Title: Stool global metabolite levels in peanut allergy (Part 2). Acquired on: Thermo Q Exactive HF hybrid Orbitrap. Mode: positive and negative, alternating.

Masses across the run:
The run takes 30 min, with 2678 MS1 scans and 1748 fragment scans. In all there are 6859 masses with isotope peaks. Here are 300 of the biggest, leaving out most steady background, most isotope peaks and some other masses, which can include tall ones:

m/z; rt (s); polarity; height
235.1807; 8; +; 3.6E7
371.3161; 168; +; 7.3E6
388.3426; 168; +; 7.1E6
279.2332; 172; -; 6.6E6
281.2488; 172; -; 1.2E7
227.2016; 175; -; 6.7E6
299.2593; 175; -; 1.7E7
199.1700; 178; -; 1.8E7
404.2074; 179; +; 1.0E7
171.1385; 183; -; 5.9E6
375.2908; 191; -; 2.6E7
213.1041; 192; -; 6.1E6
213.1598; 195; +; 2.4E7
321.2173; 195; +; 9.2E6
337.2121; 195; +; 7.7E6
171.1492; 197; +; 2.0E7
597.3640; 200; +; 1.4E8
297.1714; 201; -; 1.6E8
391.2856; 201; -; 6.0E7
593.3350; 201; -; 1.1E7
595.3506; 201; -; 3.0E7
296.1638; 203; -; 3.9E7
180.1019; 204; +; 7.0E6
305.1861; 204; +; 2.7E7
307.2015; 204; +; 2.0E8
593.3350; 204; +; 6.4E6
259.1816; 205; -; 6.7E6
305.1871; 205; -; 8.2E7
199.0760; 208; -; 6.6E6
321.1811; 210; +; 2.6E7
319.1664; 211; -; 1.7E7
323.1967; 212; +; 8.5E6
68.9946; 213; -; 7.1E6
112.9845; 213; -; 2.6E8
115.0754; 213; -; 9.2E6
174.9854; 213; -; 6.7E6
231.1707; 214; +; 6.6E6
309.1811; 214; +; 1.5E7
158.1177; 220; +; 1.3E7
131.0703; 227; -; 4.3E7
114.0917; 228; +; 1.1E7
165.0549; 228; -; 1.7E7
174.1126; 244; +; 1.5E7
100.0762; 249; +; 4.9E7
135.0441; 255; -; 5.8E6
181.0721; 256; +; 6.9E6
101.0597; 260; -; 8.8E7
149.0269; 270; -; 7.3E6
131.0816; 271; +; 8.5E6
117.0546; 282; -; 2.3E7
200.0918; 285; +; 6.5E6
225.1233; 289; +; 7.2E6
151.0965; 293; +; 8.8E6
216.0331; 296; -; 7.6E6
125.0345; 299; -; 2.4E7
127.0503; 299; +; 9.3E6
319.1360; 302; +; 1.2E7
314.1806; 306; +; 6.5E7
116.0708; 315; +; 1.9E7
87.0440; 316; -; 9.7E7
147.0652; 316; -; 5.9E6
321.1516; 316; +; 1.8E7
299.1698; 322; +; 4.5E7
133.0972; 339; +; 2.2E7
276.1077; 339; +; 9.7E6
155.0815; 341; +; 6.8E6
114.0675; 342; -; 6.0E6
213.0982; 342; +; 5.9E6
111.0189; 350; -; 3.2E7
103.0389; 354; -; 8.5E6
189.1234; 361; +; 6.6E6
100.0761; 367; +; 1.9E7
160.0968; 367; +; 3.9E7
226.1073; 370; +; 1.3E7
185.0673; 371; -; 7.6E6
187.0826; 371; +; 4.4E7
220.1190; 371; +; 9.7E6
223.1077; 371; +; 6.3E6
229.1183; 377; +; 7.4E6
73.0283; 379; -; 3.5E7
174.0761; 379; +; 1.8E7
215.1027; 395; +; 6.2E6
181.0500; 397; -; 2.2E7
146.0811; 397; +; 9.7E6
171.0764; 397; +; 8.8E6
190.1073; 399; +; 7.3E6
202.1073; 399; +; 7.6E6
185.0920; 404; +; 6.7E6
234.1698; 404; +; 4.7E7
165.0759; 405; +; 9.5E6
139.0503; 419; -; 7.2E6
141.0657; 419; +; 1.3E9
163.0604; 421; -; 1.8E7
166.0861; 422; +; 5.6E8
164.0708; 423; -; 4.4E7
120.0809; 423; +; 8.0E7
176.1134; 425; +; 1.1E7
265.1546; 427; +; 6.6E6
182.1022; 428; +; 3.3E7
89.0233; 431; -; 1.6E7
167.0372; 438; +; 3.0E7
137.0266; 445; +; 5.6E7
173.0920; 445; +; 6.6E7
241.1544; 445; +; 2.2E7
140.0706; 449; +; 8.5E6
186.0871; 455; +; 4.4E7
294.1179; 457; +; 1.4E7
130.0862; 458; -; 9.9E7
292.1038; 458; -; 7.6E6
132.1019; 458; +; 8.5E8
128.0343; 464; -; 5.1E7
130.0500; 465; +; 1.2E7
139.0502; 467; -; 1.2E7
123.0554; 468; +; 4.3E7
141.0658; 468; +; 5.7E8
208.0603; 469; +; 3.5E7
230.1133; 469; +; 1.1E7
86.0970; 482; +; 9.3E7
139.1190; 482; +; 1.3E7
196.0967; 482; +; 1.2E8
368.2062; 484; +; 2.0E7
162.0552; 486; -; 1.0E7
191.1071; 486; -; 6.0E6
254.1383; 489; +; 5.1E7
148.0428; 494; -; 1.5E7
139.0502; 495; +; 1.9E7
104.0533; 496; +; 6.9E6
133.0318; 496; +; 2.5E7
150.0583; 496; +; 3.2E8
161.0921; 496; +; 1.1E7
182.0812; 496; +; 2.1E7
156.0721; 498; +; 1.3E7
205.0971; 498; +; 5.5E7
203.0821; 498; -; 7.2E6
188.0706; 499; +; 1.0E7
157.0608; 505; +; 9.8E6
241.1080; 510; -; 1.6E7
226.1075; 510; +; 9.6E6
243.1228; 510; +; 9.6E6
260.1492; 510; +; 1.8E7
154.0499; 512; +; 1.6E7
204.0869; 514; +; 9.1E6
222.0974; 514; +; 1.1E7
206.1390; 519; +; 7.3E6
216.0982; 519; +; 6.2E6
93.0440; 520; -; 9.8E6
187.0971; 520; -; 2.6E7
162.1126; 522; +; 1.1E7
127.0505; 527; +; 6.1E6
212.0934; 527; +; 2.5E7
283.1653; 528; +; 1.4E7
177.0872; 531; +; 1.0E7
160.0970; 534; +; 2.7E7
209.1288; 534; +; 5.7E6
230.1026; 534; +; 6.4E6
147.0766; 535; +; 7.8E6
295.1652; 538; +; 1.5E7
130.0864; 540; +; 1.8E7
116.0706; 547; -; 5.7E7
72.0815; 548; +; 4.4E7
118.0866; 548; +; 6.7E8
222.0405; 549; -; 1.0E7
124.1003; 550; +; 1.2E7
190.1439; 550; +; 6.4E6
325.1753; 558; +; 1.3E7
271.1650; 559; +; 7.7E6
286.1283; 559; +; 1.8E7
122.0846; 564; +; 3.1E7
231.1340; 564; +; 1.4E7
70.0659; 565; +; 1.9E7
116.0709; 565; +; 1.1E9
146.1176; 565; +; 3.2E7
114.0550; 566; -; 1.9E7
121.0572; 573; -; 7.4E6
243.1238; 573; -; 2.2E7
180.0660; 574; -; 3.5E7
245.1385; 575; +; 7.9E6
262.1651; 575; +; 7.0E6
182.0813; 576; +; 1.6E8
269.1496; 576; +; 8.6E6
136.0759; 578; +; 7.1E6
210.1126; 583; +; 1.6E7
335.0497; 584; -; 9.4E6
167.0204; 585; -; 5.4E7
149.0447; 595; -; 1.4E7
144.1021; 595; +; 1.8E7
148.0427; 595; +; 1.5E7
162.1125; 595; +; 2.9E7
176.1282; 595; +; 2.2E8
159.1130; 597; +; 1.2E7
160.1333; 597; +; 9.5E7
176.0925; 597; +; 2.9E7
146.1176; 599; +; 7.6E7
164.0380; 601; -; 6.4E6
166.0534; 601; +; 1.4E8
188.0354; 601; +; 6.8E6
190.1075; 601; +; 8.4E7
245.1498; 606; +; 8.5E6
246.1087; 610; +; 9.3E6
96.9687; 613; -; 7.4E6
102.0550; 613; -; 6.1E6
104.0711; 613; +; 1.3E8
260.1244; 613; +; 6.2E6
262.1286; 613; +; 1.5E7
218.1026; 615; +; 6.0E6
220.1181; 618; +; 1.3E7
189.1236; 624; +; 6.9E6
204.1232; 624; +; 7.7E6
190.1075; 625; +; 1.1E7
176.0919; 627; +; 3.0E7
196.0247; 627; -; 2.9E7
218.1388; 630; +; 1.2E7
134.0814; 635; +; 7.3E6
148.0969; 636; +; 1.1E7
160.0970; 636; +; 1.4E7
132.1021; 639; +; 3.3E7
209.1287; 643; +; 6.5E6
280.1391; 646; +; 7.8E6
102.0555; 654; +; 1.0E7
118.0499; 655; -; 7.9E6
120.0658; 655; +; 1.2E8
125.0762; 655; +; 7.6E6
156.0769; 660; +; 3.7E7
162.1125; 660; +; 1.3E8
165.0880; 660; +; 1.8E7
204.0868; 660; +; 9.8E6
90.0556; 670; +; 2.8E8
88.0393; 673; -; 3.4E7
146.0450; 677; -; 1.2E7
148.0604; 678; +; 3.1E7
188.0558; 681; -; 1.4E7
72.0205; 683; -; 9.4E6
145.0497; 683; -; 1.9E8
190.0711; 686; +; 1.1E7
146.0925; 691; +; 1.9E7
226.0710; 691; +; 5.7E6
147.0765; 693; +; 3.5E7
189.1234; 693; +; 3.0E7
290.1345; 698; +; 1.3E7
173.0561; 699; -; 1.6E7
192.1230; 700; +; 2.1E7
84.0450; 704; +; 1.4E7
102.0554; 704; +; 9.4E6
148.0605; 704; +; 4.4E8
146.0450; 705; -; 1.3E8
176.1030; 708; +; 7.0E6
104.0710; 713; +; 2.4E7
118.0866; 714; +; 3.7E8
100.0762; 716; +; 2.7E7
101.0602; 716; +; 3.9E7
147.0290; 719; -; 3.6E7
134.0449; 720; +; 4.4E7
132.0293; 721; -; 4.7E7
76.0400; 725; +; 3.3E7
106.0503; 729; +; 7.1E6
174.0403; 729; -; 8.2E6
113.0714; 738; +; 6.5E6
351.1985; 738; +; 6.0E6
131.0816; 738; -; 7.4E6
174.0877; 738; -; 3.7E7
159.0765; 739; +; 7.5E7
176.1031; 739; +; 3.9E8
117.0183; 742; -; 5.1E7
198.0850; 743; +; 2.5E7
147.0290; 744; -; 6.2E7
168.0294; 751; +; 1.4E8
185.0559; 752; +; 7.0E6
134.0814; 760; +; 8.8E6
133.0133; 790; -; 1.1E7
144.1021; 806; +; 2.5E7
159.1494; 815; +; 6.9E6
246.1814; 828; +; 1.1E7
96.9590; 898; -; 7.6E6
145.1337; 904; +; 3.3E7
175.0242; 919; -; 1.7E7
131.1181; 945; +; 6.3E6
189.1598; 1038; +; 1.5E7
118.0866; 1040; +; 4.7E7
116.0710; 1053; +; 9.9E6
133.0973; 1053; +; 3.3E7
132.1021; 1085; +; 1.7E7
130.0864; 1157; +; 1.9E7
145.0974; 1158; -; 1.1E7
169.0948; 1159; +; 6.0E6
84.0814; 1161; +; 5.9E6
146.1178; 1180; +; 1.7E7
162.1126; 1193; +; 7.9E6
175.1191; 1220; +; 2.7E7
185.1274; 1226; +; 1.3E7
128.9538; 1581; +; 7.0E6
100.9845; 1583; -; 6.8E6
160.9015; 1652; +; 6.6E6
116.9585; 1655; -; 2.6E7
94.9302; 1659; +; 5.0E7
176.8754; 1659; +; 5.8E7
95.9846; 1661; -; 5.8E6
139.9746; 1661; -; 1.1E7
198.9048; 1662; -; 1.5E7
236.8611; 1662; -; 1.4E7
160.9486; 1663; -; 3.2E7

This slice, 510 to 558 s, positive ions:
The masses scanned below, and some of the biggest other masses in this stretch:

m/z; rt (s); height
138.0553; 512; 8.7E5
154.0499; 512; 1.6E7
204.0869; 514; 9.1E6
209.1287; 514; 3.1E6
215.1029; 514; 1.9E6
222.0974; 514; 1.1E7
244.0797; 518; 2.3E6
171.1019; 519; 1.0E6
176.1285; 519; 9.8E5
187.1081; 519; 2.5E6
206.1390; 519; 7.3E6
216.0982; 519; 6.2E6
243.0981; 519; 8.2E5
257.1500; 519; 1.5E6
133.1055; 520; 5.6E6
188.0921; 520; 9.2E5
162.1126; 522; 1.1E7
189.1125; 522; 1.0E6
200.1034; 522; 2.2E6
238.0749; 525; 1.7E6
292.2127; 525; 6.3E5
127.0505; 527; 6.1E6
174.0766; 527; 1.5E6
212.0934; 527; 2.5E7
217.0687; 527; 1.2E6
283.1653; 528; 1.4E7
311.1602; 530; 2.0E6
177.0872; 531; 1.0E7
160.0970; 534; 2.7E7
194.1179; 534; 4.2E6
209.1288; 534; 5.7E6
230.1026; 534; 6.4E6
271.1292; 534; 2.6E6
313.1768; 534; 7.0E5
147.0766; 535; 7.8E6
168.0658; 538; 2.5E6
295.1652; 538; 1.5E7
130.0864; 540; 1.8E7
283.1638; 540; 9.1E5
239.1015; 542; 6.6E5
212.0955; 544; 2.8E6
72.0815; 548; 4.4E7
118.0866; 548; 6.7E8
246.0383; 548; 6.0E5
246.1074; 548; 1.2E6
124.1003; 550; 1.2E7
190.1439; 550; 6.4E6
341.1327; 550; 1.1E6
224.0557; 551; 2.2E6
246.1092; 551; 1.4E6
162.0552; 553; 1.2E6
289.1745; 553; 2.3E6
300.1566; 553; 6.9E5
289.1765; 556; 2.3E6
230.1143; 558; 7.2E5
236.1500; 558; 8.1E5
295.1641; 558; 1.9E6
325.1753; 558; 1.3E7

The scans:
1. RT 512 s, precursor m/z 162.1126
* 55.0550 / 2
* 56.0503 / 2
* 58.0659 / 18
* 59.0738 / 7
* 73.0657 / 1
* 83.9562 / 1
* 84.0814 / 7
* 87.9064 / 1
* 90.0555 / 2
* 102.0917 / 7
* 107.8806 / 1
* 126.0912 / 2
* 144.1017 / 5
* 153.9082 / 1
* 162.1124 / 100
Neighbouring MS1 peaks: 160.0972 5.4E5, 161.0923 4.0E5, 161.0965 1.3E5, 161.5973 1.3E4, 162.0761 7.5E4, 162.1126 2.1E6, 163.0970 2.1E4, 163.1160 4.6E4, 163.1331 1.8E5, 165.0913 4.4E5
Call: Ion formula C7H16NO3+; adduct and structure open. (p = 0.99)

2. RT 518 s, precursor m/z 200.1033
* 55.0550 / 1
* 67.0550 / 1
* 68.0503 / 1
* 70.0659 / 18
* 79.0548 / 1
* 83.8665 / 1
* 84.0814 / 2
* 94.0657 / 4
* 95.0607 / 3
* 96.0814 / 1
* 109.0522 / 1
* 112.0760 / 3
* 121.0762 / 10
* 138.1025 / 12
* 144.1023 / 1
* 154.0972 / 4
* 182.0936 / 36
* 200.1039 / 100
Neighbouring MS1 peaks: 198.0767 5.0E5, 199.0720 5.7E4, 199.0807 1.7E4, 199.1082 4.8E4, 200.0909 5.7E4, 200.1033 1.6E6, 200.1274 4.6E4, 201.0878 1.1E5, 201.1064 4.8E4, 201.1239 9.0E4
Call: Likely formula C8H13N3O3 ([M+H]+, ion C8H14N3O3+). (p = 0.73)

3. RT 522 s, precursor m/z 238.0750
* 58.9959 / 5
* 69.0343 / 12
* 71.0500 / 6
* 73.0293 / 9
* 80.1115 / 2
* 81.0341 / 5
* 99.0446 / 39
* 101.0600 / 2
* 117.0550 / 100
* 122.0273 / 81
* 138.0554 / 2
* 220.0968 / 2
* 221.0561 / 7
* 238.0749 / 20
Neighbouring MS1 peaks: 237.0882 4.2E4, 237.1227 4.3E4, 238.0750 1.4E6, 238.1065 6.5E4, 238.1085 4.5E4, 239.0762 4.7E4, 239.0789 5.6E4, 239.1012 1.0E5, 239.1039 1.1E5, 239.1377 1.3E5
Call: Likely formula C8H15NO5S ([M+H]+, ion C8H16NO5S+). (p = 0.95).
Chance of each structure for C8H15NO5S [M+H]+: O=C(O)C(CS)NC1CC(O)C(CO)O1 (in silico) (0.07) | NC(CSC1CC(O)C(CO)O1)C(=O)O (in silico) (0.03) | none of these (0.90)

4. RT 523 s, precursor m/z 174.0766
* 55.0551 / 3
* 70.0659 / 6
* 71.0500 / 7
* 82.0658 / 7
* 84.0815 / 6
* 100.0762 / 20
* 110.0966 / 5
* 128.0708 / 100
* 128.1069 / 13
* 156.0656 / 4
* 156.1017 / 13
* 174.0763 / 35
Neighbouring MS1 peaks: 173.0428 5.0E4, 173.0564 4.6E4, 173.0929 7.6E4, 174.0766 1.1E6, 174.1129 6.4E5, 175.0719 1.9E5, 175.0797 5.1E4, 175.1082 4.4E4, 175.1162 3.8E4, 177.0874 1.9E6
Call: Likely formula C7H11NO4 ([M+H]+, ion C7H12NO4+). (p = 0.92). Class: Carboxylic acids and derivatives.
Chance of each structure for C7H11NO4 [M+H]+: 2,6-Piperidinedicarboxylic acid, O=C(O)C1CCCC(C(=O)O)N1 (0.13) | none of these (0.87)

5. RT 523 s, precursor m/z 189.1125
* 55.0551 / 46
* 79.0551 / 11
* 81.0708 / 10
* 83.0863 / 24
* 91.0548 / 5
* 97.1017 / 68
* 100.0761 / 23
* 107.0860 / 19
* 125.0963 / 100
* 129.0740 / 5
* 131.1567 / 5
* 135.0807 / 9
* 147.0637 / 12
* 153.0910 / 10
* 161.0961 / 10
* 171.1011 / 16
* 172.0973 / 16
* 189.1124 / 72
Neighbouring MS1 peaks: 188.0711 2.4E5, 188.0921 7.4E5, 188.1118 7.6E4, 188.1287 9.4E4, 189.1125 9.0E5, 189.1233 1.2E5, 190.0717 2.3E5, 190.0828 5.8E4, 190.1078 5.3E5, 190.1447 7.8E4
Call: Likely formula C9H16O4 ([M+H]+, ion C9H17O4+). (p = 0.94).
Chance of each structure for C9H16O4 [M+H]+: Azelaic acid, O=C(O)CCCCCCCC(=O)O (0.49) | 3-ethylheptanedioic acid, CCC(CCCC(=O)O)CC(=O)O (0.03) | 3,4-dimethylheptanedioic acid, CC(CCC(=O)O)C(C)CC(=O)O (0.03) | none of these (0.45)

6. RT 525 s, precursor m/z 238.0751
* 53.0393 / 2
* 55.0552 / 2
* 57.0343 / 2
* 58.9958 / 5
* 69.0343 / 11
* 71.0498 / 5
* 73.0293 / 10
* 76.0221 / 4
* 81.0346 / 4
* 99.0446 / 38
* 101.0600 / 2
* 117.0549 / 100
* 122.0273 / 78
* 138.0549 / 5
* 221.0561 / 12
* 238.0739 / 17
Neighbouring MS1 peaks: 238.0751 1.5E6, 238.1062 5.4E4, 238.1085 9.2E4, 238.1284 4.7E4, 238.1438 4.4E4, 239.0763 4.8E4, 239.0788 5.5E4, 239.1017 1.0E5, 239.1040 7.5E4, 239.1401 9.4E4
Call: Likely formula C8H15NO5S ([M+H]+, ion C8H16NO5S+). (p = 0.95). Class: Carboxylic acids and derivatives.
Chance of each structure for C8H15NO5S [M+H]+: O=C(O)C(CS)NC1CC(O)C(CO)O1 (in silico) (0.07) | NC(CSC1CC(O)C(CO)O1)C(=O)O (in silico) (0.03) | none of these (0.90)

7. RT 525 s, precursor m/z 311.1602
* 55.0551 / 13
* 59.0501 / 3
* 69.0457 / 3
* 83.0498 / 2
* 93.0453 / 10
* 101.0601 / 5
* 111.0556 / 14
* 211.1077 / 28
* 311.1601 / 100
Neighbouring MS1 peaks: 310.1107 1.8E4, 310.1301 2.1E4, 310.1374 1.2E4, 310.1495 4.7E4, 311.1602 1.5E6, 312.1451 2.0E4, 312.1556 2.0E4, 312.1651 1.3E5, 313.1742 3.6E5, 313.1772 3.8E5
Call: Formula only (level 4): C15H22N2O5, [M+H]+.

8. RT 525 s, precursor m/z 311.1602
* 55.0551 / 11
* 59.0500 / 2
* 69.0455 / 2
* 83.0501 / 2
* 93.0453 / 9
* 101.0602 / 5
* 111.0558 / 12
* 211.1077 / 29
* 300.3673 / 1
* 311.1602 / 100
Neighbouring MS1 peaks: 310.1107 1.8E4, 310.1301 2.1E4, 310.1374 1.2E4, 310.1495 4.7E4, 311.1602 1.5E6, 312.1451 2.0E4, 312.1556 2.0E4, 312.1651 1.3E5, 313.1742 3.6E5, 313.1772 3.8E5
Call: Fragments with one fitting formula: 111.0558 C5H7N2O+, 83.0501 C5H7O+, 69.0455 C3H5N2+, 59.0500 C3H7O+, 55.0551 C4H7+. Tentative formulas, best first: C15H23N2O5+ 0.88. The first would be C15H22N2O5 as [M+H]+.

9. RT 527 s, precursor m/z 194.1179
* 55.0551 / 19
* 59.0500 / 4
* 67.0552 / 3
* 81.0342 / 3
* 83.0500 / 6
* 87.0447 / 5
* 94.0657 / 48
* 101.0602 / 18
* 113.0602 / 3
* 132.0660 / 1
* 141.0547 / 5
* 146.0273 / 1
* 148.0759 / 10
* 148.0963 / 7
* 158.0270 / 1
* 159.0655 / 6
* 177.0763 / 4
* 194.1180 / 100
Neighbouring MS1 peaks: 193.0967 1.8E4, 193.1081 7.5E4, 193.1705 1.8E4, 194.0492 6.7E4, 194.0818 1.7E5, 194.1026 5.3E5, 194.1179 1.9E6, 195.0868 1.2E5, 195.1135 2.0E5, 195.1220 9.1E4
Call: Ion formula C11H16NO2+; adduct and structure open. (p = 0.99).
Chance of each structure for C11H16NO2 [M]+: 5-(4-methylpyridin-1-ium-1-yl)pentanoic acid, Cc1cc[n+](CCCCC(=O)O)cc1 (0.15) | 5-(2-methylpyridin-1-ium-1-yl)pentanoic acid, Cc1cccc[n+]1CCCCC(=O)O (0.10) | none of these (0.75)

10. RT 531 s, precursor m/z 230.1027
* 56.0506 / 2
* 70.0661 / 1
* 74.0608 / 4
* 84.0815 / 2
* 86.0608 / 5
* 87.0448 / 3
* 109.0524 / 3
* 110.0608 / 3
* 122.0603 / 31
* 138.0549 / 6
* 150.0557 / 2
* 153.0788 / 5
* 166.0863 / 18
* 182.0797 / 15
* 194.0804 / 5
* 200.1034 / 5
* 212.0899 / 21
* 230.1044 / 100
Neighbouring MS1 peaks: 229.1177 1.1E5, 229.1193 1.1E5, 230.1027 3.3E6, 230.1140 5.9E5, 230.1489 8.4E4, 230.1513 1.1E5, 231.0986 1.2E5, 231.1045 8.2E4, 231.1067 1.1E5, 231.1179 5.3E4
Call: Ion formula C10H16NO5+; adduct and structure open. (p = 0.98)

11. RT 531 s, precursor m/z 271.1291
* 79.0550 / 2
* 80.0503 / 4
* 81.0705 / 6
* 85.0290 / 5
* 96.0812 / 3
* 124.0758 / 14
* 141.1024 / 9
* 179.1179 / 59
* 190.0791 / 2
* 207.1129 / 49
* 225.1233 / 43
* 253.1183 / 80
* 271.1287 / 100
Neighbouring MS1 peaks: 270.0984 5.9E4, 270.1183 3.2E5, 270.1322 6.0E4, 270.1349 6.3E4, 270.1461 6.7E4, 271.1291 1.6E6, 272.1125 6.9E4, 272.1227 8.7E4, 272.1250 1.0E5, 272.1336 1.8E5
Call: Likely formula C12H18N2O5 ([M+H]+, ion C12H19N2O5+). (p = 0.97) Class: Carboxylic acids and derivatives.

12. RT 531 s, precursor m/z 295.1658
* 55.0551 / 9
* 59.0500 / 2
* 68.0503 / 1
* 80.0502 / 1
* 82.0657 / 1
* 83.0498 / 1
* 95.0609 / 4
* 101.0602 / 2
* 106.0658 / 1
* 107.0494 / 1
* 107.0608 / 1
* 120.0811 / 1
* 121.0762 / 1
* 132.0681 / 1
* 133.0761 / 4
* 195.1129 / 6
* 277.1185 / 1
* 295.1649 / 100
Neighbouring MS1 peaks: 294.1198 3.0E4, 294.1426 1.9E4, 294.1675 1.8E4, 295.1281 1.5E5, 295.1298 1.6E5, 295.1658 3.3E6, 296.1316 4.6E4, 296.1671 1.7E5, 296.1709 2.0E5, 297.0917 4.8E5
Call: Tentatively H-Tyr-Leu-OH, CC(C)CC(NC(=O)C(N)Cc1ccc(O)cc1)C(=O)O or a related isomer (C15H22N2O4, [M+H]+). The call may need more than this one scan. (p = 0.63)

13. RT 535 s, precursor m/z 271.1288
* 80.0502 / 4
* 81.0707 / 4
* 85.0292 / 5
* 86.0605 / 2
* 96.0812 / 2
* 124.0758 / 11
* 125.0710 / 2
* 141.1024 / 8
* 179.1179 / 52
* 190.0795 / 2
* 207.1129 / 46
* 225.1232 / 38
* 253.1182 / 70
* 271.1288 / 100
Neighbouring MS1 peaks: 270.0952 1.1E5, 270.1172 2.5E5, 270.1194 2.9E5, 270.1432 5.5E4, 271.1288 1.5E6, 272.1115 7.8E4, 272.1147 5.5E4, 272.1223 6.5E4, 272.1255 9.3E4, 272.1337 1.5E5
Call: Likely formula C12H18N2O5 ([M+H]+, ion C12H19N2O5+). (p = 0.97)

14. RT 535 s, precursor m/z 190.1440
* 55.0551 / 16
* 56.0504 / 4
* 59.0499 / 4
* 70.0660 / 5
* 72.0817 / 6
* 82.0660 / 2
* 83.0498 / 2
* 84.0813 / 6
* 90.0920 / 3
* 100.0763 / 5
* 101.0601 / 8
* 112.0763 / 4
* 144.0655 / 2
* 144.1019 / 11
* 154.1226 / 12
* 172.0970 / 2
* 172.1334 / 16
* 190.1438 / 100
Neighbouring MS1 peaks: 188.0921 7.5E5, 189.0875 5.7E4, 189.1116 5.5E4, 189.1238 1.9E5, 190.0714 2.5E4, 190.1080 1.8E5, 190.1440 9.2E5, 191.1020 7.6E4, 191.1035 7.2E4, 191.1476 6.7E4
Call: Likely formula C9H19NO3 ([M+H]+, ion C9H20NO3+). (p = 0.96).
Chance of each structure for C9H19NO3 [M+H]+: CC(O)C(C)NCCCCC(=O)O (in silico) (0.08) | 5-(4-hydroxybutylamino)pentanoic acid, O=C(O)CCCCNCCCCO (0.07) | none of these (0.85)

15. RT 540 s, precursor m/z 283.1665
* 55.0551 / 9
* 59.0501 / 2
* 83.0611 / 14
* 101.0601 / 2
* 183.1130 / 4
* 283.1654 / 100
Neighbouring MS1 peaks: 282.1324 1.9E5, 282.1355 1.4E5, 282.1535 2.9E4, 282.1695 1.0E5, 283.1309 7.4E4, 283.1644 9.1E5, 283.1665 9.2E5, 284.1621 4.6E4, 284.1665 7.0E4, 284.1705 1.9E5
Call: Fragments with one fitting formula: 83.0611 C4H7N2+, 59.0501 C3H7O+, 55.0551 C4H7+. Tentative formulas, best first: C14H23N2O4+ 0.28; C15H19N6+ 0.12. The spectrum may be mixed.

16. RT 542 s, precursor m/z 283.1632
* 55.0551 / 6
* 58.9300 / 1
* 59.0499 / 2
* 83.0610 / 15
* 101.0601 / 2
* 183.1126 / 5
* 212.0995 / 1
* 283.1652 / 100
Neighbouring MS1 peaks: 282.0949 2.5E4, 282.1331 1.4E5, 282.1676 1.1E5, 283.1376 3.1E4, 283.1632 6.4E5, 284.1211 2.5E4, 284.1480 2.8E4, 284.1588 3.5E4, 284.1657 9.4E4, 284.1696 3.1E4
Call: Fragments with one fitting formula: 83.0610 C4H7N2+, 59.0499 C3H7O+, 55.0551 C4H7+.

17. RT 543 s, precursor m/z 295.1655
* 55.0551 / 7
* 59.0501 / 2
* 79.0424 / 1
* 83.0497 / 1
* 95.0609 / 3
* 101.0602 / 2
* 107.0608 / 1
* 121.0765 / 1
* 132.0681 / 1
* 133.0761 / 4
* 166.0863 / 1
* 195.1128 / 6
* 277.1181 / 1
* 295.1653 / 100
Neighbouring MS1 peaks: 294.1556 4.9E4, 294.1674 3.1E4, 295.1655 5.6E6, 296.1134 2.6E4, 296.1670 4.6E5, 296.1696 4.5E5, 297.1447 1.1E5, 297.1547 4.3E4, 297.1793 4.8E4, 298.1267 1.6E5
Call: Tentatively H-Tyr-Leu-OH, CC(C)CC(NC(=O)C(N)Cc1ccc(O)cc1)C(=O)O or a related isomer (C15H22N2O4, [M+H]+). The call may need more than this one scan. (p = 0.64)

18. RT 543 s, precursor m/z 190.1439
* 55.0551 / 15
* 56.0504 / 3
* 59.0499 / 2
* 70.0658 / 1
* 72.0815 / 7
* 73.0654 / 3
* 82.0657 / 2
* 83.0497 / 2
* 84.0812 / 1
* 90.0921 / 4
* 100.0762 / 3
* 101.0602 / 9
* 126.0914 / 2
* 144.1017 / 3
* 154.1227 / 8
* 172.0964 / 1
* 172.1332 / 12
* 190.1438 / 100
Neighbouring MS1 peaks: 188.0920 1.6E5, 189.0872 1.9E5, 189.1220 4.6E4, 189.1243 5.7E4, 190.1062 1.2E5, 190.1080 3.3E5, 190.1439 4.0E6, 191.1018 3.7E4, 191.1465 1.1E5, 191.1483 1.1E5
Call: Likely formula C9H19NO3 ([M+H]+, ion C9H20NO3+). (p = 0.97).
Chance of each structure for C9H19NO3 [M+H]+: CC(O)C(C)NCCCCC(=O)O (in silico) (0.08) | 5-(4-hydroxybutylamino)pentanoic acid, O=C(O)CCCCNCCCCO (0.07) | none of these (0.85)

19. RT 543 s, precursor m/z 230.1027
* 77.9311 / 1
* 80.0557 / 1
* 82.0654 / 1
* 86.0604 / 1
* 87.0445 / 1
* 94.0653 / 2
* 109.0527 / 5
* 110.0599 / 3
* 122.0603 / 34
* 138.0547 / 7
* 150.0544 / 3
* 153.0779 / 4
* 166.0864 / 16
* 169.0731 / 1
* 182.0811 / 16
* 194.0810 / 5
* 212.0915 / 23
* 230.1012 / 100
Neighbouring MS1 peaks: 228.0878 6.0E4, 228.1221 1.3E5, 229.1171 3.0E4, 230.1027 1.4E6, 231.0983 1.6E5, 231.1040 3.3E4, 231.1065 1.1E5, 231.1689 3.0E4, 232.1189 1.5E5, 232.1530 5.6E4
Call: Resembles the [M+H]+ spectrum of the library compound (OCC(O)CNc1ccc(O)cc1, m/z 184.0968); the precursor differs by +CH2O2. Likely C10H15NO5, observed as [M+H]+. Treat the relationship as a lead only.

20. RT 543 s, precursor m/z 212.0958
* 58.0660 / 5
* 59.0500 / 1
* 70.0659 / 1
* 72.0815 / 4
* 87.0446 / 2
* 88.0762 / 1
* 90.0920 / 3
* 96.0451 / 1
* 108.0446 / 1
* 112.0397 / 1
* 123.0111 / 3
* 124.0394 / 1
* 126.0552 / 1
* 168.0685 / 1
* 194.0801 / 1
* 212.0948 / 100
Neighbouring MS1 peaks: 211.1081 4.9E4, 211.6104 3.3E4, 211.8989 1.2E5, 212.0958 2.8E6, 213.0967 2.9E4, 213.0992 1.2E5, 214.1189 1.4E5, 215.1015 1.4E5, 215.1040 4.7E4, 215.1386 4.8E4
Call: Ion formula C7H18NO4S+; adduct and structure open. (p = 1.00)

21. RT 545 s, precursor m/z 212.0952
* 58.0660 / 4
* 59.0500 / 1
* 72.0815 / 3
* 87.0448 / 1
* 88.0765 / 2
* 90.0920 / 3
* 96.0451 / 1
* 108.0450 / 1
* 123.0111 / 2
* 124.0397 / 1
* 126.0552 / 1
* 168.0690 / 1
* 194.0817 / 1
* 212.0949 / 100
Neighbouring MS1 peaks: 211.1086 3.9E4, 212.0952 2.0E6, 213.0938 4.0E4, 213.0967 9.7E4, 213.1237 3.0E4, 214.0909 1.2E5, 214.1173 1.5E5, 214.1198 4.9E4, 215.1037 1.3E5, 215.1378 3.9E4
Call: Ion formula C7H18NO4S+; adduct and structure open. (p = 1.00)

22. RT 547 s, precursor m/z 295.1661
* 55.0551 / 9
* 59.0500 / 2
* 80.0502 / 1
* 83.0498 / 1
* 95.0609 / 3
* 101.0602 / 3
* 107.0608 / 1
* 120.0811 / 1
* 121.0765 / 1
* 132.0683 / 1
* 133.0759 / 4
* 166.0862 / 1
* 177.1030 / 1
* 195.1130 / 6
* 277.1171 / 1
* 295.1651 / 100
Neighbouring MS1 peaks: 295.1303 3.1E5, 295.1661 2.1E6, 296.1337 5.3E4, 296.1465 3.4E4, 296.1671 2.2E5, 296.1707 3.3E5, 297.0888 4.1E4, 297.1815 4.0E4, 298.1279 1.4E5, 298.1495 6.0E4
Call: Ion formula C15H23N2O4+; adduct and structure open. This scan alone may not settle the call. (p = 0.93)

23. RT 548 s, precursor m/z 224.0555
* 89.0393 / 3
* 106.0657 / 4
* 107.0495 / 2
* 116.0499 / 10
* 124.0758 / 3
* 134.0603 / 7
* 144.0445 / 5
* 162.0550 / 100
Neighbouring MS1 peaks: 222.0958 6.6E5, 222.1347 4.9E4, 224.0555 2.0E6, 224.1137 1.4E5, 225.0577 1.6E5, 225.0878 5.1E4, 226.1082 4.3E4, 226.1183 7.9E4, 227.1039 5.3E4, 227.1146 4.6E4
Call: Likely formula C10H9NO5 ([M+H]+, ion C10H10NO5+). This scan alone may not settle the call. (p = 0.83).
Chance of each structure for C10H9NO5 [M+H]+: 2,3-dihydro-3,5-dihydroxy-2-oxo-3-indoleacetic acid, O=C(O)CC1(O)C(=O)Nc2ccc(O)cc21 (0.37) | none of these (0.63)

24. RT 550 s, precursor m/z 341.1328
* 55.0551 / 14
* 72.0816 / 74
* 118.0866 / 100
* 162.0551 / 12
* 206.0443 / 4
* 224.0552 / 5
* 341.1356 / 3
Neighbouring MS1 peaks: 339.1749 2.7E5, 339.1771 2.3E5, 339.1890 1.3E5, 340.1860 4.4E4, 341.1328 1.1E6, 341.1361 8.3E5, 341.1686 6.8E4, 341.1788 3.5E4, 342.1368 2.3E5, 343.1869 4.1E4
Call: Fragments with one fitting formula: 118.0866 C5H12NO2+, 72.0816 C4H10N+, 55.0551 C4H7+. Tentative formulas, best first: C15H21N2O7+ 0.14.

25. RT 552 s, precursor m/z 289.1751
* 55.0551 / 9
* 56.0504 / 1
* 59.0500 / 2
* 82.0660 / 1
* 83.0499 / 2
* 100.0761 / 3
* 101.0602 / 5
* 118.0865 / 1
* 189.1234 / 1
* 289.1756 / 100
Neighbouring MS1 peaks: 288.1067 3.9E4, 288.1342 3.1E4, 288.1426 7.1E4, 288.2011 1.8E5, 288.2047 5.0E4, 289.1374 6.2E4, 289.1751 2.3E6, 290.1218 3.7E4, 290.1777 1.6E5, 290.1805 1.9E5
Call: Fragments with one fitting formula: 118.0865 C5H12NO2+, 83.0499 C5H7O+, 59.0500 C3H7O+, 56.0504 C3H6N+, 55.0551 C4H7+. Tentative formulas, best first: C13H25N2O5+ 0.82. The first would be C13H24N2O5 as [M+H]+.

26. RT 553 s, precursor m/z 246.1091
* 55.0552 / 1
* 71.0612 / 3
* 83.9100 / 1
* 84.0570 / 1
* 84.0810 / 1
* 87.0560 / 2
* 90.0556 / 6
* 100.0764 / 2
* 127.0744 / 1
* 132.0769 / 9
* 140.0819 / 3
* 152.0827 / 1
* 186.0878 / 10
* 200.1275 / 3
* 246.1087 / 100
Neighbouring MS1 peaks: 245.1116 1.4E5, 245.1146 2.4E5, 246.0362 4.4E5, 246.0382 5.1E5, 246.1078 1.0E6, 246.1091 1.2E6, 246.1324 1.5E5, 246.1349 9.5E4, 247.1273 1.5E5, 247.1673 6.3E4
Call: Neutral losses: C2H4O2 to 186.0878. Tentative composition C9H16N3O5+. (p = 0.54) The spectrum may be mixed.
Chance of each structure for C9H15N3O5 [M+H]+: CN(CC(=O)O)C(=N)NCCCC(=O)C(=O)O (in silico) (0.18) | none of these (0.82)

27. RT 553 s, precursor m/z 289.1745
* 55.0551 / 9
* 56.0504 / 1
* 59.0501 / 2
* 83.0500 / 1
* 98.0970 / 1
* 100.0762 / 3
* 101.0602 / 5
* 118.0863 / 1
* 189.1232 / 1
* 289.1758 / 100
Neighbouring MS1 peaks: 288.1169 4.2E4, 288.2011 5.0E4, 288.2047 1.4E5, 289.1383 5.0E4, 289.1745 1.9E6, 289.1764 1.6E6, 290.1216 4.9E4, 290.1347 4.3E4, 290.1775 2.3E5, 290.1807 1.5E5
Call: Fragments with one fitting formula: 101.0602 C5H9O2+, 83.0500 C5H7O+, 59.0501 C3H7O+, 56.0504 C3H6N+, 55.0551 C4H7+. Tentative formulas, best first: C13H25N2O5+ 0.56. The first would be C13H24N2O5 as [M+H]+.

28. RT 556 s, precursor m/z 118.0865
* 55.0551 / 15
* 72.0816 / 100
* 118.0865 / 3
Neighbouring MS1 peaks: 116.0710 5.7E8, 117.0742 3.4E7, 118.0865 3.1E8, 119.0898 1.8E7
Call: Ion formula C5H12NO2+; adduct and structure open. (p = 1.00)

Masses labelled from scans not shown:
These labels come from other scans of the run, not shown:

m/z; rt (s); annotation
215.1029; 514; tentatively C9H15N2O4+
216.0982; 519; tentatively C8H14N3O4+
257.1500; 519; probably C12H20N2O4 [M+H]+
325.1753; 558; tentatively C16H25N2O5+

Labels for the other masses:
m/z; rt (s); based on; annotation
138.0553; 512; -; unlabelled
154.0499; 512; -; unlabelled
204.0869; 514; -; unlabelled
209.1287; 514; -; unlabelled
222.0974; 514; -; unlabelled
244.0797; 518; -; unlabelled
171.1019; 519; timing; probably [M+H-H2O]+ of the molecule that gives 189.1125 (C9H16O4)
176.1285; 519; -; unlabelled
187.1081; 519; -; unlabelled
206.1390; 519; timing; probably [M+NH4]+ of the molecule that gives 189.1125 (C9H16O4)
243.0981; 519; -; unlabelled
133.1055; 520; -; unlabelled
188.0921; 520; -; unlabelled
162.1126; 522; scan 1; C7H16NO3+
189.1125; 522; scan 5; probably C9H16O4 [M+H]+
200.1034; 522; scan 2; probably C8H13N3O3 [M+H]+
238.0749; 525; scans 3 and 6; probably C8H15NO5S [M+H]+
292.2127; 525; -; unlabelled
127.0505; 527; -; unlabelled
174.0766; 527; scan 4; probably C7H11NO4 [M+H]+
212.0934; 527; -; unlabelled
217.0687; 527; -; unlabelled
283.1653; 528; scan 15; unlabelled
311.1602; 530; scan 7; probably C15H22N2O5 [M+H]+
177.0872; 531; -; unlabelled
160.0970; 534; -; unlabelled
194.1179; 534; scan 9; C11H16NO2+
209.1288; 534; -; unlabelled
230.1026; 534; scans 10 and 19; probably C10H15NO5 [M+H]+
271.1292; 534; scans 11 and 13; probably C12H18N2O5 [M+H]+
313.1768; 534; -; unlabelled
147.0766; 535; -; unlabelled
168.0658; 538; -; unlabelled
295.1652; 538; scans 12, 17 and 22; tentatively H-Tyr-Leu-OH or an isomer, C15H22N2O4 [M+H]+
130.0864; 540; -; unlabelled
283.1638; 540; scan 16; unlabelled
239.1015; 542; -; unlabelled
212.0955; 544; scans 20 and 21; C7H18NO4S+
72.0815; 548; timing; probably an in-source fragment of the molecule that gives 118.0866 (C5H12NO2+)
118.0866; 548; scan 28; C5H12NO2+
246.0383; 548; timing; probably [M+Na]+ of the molecule that gives 224.0557 (C10H9NO5)
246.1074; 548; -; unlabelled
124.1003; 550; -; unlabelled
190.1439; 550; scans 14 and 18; probably C9H19NO3 [M+H]+
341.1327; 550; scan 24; unlabelled
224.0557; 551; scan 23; probably C10H9NO5 [M+H]+
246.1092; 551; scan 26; tentatively C9H16N3O5+ (the spectrum may be mixed)
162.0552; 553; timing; probably an in-source fragment of the molecule that gives 224.0557 (C10H9NO5)
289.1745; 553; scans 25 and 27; unlabelled
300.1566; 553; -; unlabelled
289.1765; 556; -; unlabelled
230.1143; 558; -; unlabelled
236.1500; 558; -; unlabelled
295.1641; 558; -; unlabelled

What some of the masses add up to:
- At 522 s, 3 masses probably come from one molecule, C9H16O4: 189.1125 [M+H]+, 206.1390 [M+NH4]+ and 171.1019 [M+H-H2O]+.
- At 551 s, 3 masses probably come from one molecule, C10H9NO5: 224.0557 [M+H]+, 246.0383 [M+Na]+ and 162.0552 fragment.